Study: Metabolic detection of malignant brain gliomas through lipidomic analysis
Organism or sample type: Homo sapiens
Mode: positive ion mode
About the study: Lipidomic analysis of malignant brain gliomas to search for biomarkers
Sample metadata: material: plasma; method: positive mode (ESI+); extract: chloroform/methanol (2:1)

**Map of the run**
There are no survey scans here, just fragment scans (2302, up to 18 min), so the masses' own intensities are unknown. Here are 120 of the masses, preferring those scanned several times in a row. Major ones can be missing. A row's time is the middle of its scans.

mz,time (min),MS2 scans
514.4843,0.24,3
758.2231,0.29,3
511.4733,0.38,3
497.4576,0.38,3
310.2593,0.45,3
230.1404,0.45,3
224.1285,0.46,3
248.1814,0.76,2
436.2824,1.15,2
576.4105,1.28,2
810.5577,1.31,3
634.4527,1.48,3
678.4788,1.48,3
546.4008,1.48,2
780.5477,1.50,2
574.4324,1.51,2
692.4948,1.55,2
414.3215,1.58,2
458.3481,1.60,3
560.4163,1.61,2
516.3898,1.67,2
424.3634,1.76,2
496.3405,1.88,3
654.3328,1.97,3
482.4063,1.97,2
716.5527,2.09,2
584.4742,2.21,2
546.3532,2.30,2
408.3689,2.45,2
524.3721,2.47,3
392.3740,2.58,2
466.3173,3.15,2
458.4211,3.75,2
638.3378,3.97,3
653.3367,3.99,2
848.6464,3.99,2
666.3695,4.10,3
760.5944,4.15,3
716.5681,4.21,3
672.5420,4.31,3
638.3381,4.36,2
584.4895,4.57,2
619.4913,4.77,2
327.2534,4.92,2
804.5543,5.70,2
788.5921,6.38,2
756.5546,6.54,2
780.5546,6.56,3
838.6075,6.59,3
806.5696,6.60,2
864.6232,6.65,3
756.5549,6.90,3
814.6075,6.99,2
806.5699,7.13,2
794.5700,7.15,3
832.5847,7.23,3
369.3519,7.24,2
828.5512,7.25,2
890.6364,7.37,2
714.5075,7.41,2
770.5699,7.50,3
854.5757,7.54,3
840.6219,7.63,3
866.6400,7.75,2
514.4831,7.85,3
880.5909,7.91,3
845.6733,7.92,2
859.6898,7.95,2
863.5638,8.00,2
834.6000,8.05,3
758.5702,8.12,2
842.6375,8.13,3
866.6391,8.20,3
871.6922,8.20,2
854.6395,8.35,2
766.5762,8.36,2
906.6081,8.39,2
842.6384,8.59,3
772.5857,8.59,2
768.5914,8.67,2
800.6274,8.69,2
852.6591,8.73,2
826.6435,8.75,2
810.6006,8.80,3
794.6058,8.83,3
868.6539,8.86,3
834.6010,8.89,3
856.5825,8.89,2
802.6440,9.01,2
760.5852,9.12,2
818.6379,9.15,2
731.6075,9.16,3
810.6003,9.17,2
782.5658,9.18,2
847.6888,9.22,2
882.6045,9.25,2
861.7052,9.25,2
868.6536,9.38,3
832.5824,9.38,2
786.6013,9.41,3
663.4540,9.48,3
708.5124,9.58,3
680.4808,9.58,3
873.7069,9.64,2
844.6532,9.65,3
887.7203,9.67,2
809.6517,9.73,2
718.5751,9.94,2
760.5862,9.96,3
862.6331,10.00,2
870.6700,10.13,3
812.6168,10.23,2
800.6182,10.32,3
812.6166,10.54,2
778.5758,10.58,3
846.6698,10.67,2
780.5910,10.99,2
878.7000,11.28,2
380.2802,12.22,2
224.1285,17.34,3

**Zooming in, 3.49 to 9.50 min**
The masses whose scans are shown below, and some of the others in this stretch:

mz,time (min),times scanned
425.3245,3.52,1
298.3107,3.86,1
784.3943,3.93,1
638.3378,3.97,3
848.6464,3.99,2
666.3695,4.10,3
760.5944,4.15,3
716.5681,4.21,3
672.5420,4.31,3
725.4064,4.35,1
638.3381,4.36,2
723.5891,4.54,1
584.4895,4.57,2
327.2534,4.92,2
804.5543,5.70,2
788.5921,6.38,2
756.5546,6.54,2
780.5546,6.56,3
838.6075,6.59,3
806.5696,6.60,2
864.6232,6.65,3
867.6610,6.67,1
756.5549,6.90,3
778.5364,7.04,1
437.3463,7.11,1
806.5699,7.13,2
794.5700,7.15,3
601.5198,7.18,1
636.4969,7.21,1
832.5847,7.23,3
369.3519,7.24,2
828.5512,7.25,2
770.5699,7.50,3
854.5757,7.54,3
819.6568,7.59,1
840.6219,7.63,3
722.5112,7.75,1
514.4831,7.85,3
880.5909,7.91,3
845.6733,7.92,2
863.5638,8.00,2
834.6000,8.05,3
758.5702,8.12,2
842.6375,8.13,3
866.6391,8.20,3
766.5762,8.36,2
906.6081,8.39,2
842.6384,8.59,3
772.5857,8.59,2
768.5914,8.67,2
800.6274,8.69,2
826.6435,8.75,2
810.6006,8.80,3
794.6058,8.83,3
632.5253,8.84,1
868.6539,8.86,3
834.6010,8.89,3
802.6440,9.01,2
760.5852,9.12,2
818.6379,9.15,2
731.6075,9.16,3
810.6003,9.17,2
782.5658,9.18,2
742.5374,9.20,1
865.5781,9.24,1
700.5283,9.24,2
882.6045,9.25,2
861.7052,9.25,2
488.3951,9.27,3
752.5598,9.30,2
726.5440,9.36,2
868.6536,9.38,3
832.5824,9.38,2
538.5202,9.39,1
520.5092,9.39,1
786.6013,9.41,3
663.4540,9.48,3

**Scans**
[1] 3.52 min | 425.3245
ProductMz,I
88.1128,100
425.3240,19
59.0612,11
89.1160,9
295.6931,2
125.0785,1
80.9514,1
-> Small ions: 88.1128 C5H14N+, 59.0612 C2H7N2+. Tentative formulas, best first: C21H41N6O3+, score 0.20.

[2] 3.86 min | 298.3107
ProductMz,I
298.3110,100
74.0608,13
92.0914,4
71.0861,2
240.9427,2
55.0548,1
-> C19H40NO+; most likely C19H39NO as [M+H]+. No structure assigned. (p = 0.75).
Assigned peaks: 55.0548 C4H7+; 71.0861 C5H11+; 74.0608 C3H8NO+; 298.3110 precursor
Possible structures for C19H39NO [M+H]+ (probability): 1-(hexadecylamino)propan-2-one, CCCCCCCCCCCCCCCCNCC(C)=O, p=7%; N-hexadecylpropanamide, CCCCCCCCCCCCCCCCNC(=O)CC, p=4%; Tridemorph, CCCCCCCCCCCCCN1CC(C)OC(C)C1, p=3%; something else, p=86%

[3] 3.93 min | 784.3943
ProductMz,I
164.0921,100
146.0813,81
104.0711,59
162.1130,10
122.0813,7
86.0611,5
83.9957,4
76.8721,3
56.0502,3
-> Small ions: 162.1130 C7H16NO3+, 122.0813 C4H12NO3+, 104.0711 C4H10NO2+.

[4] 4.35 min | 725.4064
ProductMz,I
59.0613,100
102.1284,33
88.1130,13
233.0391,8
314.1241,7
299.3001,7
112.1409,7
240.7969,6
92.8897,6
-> Small ions: 102.1284 C6H16N+, 88.1130 C5H14N+, 59.0613 C2H7N2+.

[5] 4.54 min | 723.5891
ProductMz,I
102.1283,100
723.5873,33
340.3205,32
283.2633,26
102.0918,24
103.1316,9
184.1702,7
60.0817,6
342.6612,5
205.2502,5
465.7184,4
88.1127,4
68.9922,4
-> Small ions: 102.1283 C6H16N+, 102.0918 C5H12NO+.

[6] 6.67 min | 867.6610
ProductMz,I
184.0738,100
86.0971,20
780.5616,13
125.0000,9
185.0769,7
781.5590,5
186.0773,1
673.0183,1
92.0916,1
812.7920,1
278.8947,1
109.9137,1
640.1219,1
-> Tentative composition C49H92N2O8P+. (p = 0.54).
Assigned peaks: 86.0971 C5H12N+; 125.0000 C2H6O4P+; 184.0738 C5H15NO4P+

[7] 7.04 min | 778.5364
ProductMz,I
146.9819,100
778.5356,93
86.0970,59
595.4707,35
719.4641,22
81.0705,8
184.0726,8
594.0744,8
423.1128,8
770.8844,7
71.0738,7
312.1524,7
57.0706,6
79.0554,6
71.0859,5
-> C42H78NNaO8P+; most likely C42H78NO8P as [M+Na]+. No structure assigned. (p = 0.89). Class: Glycerophospholipids.
Assigned peaks: 57.0706 C4H9+; 71.0859 C5H11+; 79.0554 C6H7+; 81.0705 C6H9+; 86.0970 C5H12N+; 146.9819 C2H5NaO4P+; 719.4641 C39H69NaO8P+ (loss of C3H9N); 778.5356 precursor

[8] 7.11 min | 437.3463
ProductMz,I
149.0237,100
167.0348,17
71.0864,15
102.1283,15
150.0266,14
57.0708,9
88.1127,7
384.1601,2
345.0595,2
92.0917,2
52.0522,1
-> C26H46NO4+; most likely C26H42O4 as [M+NH4]+. No structure assigned. (p = 0.86) Class: Benzene and substituted derivatives. The selected precursor is its M+1 isotope peak.

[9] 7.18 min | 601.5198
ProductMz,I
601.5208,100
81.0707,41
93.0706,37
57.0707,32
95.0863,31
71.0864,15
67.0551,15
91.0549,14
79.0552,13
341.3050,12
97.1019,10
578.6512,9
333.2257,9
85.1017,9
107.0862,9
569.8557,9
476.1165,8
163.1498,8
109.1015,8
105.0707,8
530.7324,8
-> Tentative composition C39H69O4+. (p = 0.76). Class: Glycerolipids.
Assigned peaks: 57.0707 C4H9+; 67.0551 C5H7+; 71.0864 C5H11+; 79.0552 C6H7+; 81.0707 C6H9+; 85.1017 C6H13+; 91.0549 C7H7+; 93.0706 C7H9+; 95.0863 C7H11+; 97.1019 C7H13+; 105.0707 C8H9+; 107.0862 C8H11+; 109.1015 C8H13+; 163.1498 C12H19+; 601.5208 precursor

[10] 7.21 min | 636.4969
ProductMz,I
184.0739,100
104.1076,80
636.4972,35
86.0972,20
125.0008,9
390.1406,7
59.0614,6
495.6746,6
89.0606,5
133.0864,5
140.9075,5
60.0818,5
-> C34H71NO7P+; most likely C34H70NO7P as [M+H]+. No structure assigned. (p = 0.94).
Assigned peaks: 60.0818 C3H10N+; 86.0972 C5H12N+; 104.1076 C5H14NO+; 125.0008 C2H6O4P+; 184.0739 C5H15NO4P+; 636.4972 precursor

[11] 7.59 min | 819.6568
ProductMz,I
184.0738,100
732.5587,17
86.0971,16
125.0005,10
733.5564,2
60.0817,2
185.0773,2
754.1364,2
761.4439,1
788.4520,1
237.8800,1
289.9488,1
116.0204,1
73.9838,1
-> C45H92N2O8P+; most likely C45H88NO8P as [M+NH4]+. No structure assigned. (p = 0.72).
Assigned peaks: 86.0971 C5H12N+; 125.0005 C2H6O4P+; 184.0738 C5H15NO4P+; 732.5587 C40H79NO8P+ (loss of C5H13N)

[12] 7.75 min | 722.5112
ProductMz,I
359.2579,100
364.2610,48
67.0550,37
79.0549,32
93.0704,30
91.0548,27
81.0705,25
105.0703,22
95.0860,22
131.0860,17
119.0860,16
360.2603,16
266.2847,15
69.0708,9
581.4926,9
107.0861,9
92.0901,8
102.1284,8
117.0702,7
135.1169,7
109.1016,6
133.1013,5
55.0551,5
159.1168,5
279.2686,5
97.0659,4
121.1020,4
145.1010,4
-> Composition C41H73NO7P+; not identified further. (p = 1.00). Class: Glycerophospholipids.
Assigned peaks: 55.0551 C4H7+; 67.0550 C5H7+; 69.0708 C5H9+; 79.0549 C6H7+; 81.0705 C6H9+; 91.0548 C7H7+; 93.0704 C7H9+; 95.0860 C7H11+; 97.0659 C6H9O+; 102.1284 C6H16N+; 105.0703 C8H9+; 107.0861 C8H11+; 109.1016 C8H13+; 117.0702 C9H9+; 119.0860 C9H11+; 121.1020 C9H13+; 131.0860 C10H11+; 133.1013 C10H13+; 135.1169 C10H15+; 145.1010 C11H13+; 159.1168 C12H15+; 266.2847 C18H36N+

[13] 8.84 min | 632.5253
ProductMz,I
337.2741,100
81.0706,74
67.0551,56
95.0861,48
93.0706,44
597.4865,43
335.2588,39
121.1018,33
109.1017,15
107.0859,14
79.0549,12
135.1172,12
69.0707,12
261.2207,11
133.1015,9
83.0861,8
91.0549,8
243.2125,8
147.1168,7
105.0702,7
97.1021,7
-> Composition C39H70NO5+; not identified further. (p = 1.00). Class: Glycerolipids.
Assigned peaks: 67.0551 C5H7+; 69.0707 C5H9+; 79.0549 C6H7+; 81.0706 C6H9+; 83.0861 C6H11+; 91.0549 C7H7+; 93.0706 C7H9+; 95.0861 C7H11+; 97.1021 C7H13+; 105.0702 C8H9+; 107.0859 C8H11+; 109.1017 C8H13+; 121.1018 C9H13+; 133.1015 C10H13+; 135.1172 C10H15+; 147.1168 C11H15+; 243.2125 C18H27+; 335.2588 C21H35O3+

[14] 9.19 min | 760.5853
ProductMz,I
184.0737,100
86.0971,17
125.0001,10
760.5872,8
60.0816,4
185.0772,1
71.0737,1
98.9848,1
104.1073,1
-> phosphatidylcholine; PC 34:1; C42H82NO8P; [M+H]+.
Assigned peaks: 86.0971 C5H12N+; 125.0001 C2H6O4P+; 184.0737 C5H15NO4P+; 760.5872 precursor

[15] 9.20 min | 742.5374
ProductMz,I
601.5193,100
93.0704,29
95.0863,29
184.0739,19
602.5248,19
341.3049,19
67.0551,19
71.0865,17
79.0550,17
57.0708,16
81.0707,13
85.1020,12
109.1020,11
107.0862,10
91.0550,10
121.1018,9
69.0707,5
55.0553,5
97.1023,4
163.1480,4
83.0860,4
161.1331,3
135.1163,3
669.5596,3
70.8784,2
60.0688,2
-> Composition C41H77NO8P+; not identified further. (p = 1.00). Class: Glycerophospholipids.
Assigned peaks: 55.0553 C4H7+; 57.0708 C4H9+; 67.0551 C5H7+; 69.0707 C5H9+; 71.0865 C5H11+; 79.0550 C6H7+; 81.0707 C6H9+; 85.1020 C6H13+; 91.0550 C7H7+; 93.0704 C7H9+; 95.0863 C7H11+; 97.1023 C7H13+; 107.0862 C8H11+; 109.1020 C8H13+; 121.1018 C9H13+; 184.0739 C5H15NO4P+

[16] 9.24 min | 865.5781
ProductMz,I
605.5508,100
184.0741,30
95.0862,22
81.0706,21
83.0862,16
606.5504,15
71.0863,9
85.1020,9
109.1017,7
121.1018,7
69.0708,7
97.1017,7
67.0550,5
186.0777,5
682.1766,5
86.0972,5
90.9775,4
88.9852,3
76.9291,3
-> Composition C45H86O13P+; not identified further.

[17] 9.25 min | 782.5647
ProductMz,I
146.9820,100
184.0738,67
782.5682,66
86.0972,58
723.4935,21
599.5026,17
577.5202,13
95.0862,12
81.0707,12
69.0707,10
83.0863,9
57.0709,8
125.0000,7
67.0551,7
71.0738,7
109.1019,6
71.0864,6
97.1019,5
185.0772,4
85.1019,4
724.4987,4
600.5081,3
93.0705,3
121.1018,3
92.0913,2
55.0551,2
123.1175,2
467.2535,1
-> Appears at about the same time as scan 14, and together they fit one molecule, C42H82NO8P, as [M+H]+ there and [M+Na]+ here. The ion is then C42H82NNaO8P+.
Assigned peaks: 57.0709 C4H9+; 67.0551 C5H7+; 69.0707 C5H9+; 71.0864 C5H11+; 81.0707 C6H9+; 83.0863 C6H11+; 86.0972 C5H12N+; 95.0862 C7H11+; 97.1019 C7H13+; 109.1019 C8H13+; 146.9820 C2H5NaO4P+; 599.5026 C37H68NaO4+; 782.5682 precursor

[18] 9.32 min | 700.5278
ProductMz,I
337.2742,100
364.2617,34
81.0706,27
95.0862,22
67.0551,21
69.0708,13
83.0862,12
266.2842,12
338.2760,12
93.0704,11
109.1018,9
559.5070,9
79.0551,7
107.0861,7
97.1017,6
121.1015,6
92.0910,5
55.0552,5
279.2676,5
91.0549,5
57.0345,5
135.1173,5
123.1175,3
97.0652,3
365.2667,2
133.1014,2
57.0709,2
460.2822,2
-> Composition C39H75NO7P+; not identified further. (p = 1.00). Class: Glycerophospholipids.
Assigned peaks: 55.0552 C4H7+; 57.0345 C3H5O+; 67.0551 C5H7+; 69.0708 C5H9+; 79.0551 C6H7+; 81.0706 C6H9+; 83.0862 C6H11+; 91.0549 C7H7+; 93.0704 C7H9+; 95.0862 C7H11+; 97.1017 C7H13+; 107.0861 C8H11+; 109.1018 C8H13+; 121.1015 C9H13+; 135.1173 C10H15+; 364.2617 C18H39NO4P+

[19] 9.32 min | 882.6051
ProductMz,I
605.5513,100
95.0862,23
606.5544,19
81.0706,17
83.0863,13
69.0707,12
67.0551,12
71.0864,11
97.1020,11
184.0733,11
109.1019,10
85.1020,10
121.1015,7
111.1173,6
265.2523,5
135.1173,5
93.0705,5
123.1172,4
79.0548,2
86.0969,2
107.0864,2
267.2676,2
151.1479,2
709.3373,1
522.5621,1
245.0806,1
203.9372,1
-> Fragments are those of a phosphatidylinositol. Mass fits PI 36:1, C45H85O13P, as [M+NH4]+.
Assigned peaks: 67.0551 C5H7+; 69.0707 C5H9+; 71.0864 C5H11+; 81.0706 C6H9+; 83.0863 C6H11+; 85.1020 C6H13+; 93.0705 C7H9+; 95.0862 C7H11+; 97.1020 C7H13+; 109.1019 C8H13+; 111.1173 C8H15+; 121.1015 C9H13+; 123.1172 C9H15+; 135.1173 C10H15+

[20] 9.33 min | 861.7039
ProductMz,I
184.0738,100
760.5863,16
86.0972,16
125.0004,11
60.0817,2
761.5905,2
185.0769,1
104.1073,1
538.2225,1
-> C48H98N2O8P+; most likely C48H94NO8P as [M+NH4]+. No structure assigned. (p = 0.78).
Assigned peaks: 86.0972 C5H12N+; 125.0004 C2H6O4P+; 184.0738 C5H15NO4P+; 760.5863 C42H83NO8P+

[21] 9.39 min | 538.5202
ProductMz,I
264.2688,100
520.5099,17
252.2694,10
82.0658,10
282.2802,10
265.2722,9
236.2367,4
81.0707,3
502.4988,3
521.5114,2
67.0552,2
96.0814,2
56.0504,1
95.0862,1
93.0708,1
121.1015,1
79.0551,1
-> Fragments are those of a ceramide. Mass fits Cer 18:1;O2/16:0, C34H67NO3, as [M+H]+.
Assigned peaks: 82.0658 C5H8N+; 252.2694 C17H34N+; 282.2802 C18H36NO+; 520.5099 C34H66NO2+ (loss of H2O)

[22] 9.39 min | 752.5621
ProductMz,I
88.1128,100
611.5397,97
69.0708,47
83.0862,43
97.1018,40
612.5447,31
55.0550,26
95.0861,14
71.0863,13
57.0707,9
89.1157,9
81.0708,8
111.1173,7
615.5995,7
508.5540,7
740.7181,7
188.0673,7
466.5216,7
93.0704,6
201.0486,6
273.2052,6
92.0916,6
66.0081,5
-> Tentatively the lipid LPE 38:5 (C43H78NO7P, [M+H]+). This scan alone may not settle the call. (p = 0.68).
Assigned peaks: 55.0550 C4H7+; 57.0707 C4H9+; 69.0708 C5H9+; 71.0863 C5H11+; 81.0708 C6H9+; 83.0862 C6H11+; 88.1128 C5H14N+; 93.0704 C7H9+; 95.0861 C7H11+; 97.1018 C7H13+; 111.1173 C8H15+

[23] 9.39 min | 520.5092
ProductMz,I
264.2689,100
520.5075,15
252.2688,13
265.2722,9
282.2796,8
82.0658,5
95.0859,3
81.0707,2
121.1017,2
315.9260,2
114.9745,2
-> Appears at about the same time as scan 21, and together they fit one molecule, C34H67NO3, as [M+H]+ there and [M+H-H2O]+ here. So this ion is probably C34H66NO2+.

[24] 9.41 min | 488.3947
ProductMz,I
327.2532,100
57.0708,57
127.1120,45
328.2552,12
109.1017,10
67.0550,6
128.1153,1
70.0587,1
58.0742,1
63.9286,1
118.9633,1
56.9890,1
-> Tentative composition C27H54NO6+.

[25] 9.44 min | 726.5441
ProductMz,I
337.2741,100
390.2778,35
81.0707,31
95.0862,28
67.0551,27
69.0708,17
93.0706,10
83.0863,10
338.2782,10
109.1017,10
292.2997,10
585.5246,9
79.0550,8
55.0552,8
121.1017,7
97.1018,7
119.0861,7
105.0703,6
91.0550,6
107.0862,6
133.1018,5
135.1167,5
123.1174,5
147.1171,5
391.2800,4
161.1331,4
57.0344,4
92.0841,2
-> Composition C41H77NO7P+; not identified further. (p = 1.00). Class: Glycerophospholipids.
Assigned peaks: 55.0552 C4H7+; 67.0551 C5H7+; 69.0708 C5H9+; 79.0550 C6H7+; 81.0707 C6H9+; 83.0863 C6H11+; 91.0550 C7H7+; 93.0706 C7H9+; 95.0862 C7H11+; 97.1018 C7H13+; 105.0703 C8H9+; 107.0862 C8H11+; 109.1017 C8H13+; 119.0861 C9H11+; 121.1017 C9H13+; 123.1174 C9H15+; 133.1018 C10H13+; 135.1167 C10H15+; 147.1171 C11H15+; 161.1331 C12H17+; 390.2778 C20H41NO4P+

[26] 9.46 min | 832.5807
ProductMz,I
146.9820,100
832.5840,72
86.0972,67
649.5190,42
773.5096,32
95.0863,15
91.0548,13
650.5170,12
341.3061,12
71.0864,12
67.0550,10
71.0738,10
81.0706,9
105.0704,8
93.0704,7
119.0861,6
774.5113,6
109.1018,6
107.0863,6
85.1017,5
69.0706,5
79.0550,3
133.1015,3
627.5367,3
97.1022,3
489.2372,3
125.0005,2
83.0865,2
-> C46H84NNaO8P+; most likely C46H84NO8P as [M+Na]+. No structure assigned. (p = 0.85). Class: Glycerophospholipids.
Assigned peaks: 67.0550 C5H7+; 69.0706 C5H9+; 71.0864 C5H11+; 81.0706 C6H9+; 85.1017 C6H13+; 86.0972 C5H12N+; 91.0548 C7H7+; 93.0704 C7H9+; 95.0863 C7H11+; 105.0704 C8H9+; 107.0863 C8H11+; 109.1018 C8H13+; 119.0861 C9H11+; 146.9820 C2H5NaO4P+; 341.3061 C21H41O3+; 832.5840 precursor

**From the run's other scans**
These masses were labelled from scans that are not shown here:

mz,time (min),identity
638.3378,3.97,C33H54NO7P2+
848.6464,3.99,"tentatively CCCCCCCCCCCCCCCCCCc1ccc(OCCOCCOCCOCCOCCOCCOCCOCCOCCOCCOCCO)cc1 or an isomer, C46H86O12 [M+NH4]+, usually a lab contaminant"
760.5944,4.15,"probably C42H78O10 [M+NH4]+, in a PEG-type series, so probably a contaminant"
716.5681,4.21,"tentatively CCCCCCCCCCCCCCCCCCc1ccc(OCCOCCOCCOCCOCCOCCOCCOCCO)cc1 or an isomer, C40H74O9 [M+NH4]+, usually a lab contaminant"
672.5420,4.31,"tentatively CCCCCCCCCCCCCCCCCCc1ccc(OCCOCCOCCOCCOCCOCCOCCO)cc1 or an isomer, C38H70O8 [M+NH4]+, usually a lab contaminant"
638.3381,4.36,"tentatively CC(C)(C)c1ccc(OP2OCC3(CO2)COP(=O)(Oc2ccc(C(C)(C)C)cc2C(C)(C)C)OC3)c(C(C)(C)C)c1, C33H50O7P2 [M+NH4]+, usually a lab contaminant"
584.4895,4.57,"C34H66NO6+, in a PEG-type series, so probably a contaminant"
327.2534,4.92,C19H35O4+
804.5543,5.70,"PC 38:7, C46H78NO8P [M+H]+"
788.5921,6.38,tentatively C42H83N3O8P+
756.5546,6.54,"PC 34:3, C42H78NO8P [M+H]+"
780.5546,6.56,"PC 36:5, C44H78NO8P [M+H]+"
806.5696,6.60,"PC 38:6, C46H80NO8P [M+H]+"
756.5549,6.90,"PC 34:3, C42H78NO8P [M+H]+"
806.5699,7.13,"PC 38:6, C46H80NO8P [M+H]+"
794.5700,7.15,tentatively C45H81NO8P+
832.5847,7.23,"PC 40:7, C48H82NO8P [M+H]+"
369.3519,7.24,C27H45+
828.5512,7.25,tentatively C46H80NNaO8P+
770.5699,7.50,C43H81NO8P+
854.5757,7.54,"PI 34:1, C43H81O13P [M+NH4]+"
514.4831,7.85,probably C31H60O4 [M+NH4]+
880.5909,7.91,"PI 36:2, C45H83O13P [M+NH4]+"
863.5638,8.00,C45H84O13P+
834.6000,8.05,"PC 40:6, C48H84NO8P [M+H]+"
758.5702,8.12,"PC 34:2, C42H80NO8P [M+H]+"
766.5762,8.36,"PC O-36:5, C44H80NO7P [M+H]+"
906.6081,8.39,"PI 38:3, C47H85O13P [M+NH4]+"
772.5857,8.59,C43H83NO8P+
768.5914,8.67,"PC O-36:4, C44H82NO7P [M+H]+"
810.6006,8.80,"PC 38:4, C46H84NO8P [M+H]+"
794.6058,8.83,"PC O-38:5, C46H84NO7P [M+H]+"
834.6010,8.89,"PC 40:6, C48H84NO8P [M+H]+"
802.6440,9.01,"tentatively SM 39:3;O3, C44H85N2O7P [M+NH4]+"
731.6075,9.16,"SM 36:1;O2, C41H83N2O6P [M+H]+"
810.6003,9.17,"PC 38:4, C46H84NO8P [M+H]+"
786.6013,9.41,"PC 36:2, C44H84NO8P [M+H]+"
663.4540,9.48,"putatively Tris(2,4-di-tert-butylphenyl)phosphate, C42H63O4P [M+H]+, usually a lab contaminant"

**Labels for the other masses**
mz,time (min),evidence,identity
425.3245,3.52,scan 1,unassigned
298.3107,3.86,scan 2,probably C19H39NO [M+H]+
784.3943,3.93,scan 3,unassigned
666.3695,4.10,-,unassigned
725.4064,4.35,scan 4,unassigned
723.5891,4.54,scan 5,unassigned
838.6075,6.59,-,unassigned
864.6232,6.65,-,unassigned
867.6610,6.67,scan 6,tentatively C49H92N2O8P+
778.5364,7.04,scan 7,probably C42H78NO8P [M+Na]+
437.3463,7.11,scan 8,perhaps an isotope peak of C26H46NO4+
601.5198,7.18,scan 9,tentatively C39H69O4+
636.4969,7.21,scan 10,probably C34H70NO7P [M+H]+
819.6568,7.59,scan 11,probably C45H88NO8P [M+NH4]+
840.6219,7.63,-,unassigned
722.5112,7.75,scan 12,C41H73NO7P+
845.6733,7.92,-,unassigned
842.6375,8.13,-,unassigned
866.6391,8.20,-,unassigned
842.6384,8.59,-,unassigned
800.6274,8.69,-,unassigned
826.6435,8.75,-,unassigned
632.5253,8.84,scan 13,C39H70NO5+
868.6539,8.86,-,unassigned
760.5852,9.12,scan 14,"PC 34:1, C42H82NO8P [M+H]+"
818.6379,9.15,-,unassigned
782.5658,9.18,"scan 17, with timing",probably [M+Na]+ of the molecule that gives 760.5852 (PC 34:1)
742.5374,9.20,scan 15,C41H77NO8P+
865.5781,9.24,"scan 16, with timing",probably [M+H]+ of the molecule that gives 882.6045 (PI 36:1)
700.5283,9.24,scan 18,C39H75NO7P+
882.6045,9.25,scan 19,"PI 36:1, C45H85O13P [M+NH4]+"
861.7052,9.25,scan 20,probably C48H94NO8P [M+NH4]+
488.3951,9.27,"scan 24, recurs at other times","tentatively C27H54NO6+ (perhaps background, or a peak's tail)"
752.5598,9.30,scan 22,"tentatively LPE 38:5, C43H78NO7P [M+H]+"
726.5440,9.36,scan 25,C41H77NO7P+
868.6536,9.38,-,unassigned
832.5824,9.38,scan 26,probably C46H84NO8P [M+Na]+
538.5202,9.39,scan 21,"Cer 18:1;O2/16:0, C34H67NO3 [M+H]+"
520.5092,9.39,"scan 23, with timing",probably [M+H-H2O]+ of the molecule that gives 538.5202 (Cer 18:1;O2/16:0)

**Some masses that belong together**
- At 9.12 min, 2 masses probably come from one molecule, PC 34:1 (C42H82NO8P): 760.5852 [M+H]+ and 782.5658 [M+Na]+.
- At 9.25 min, 2 masses probably come from one molecule, PI 36:1 (C45H85O13P): 882.6045 [M+NH4]+ and 865.5781 [M+H]+.
- At 9.39 min, 2 masses probably come from one molecule, Cer 18:1;O2/16:0 (C34H67NO3): 538.5202 [M+H]+ and 520.5092 [M+H-H2O]+.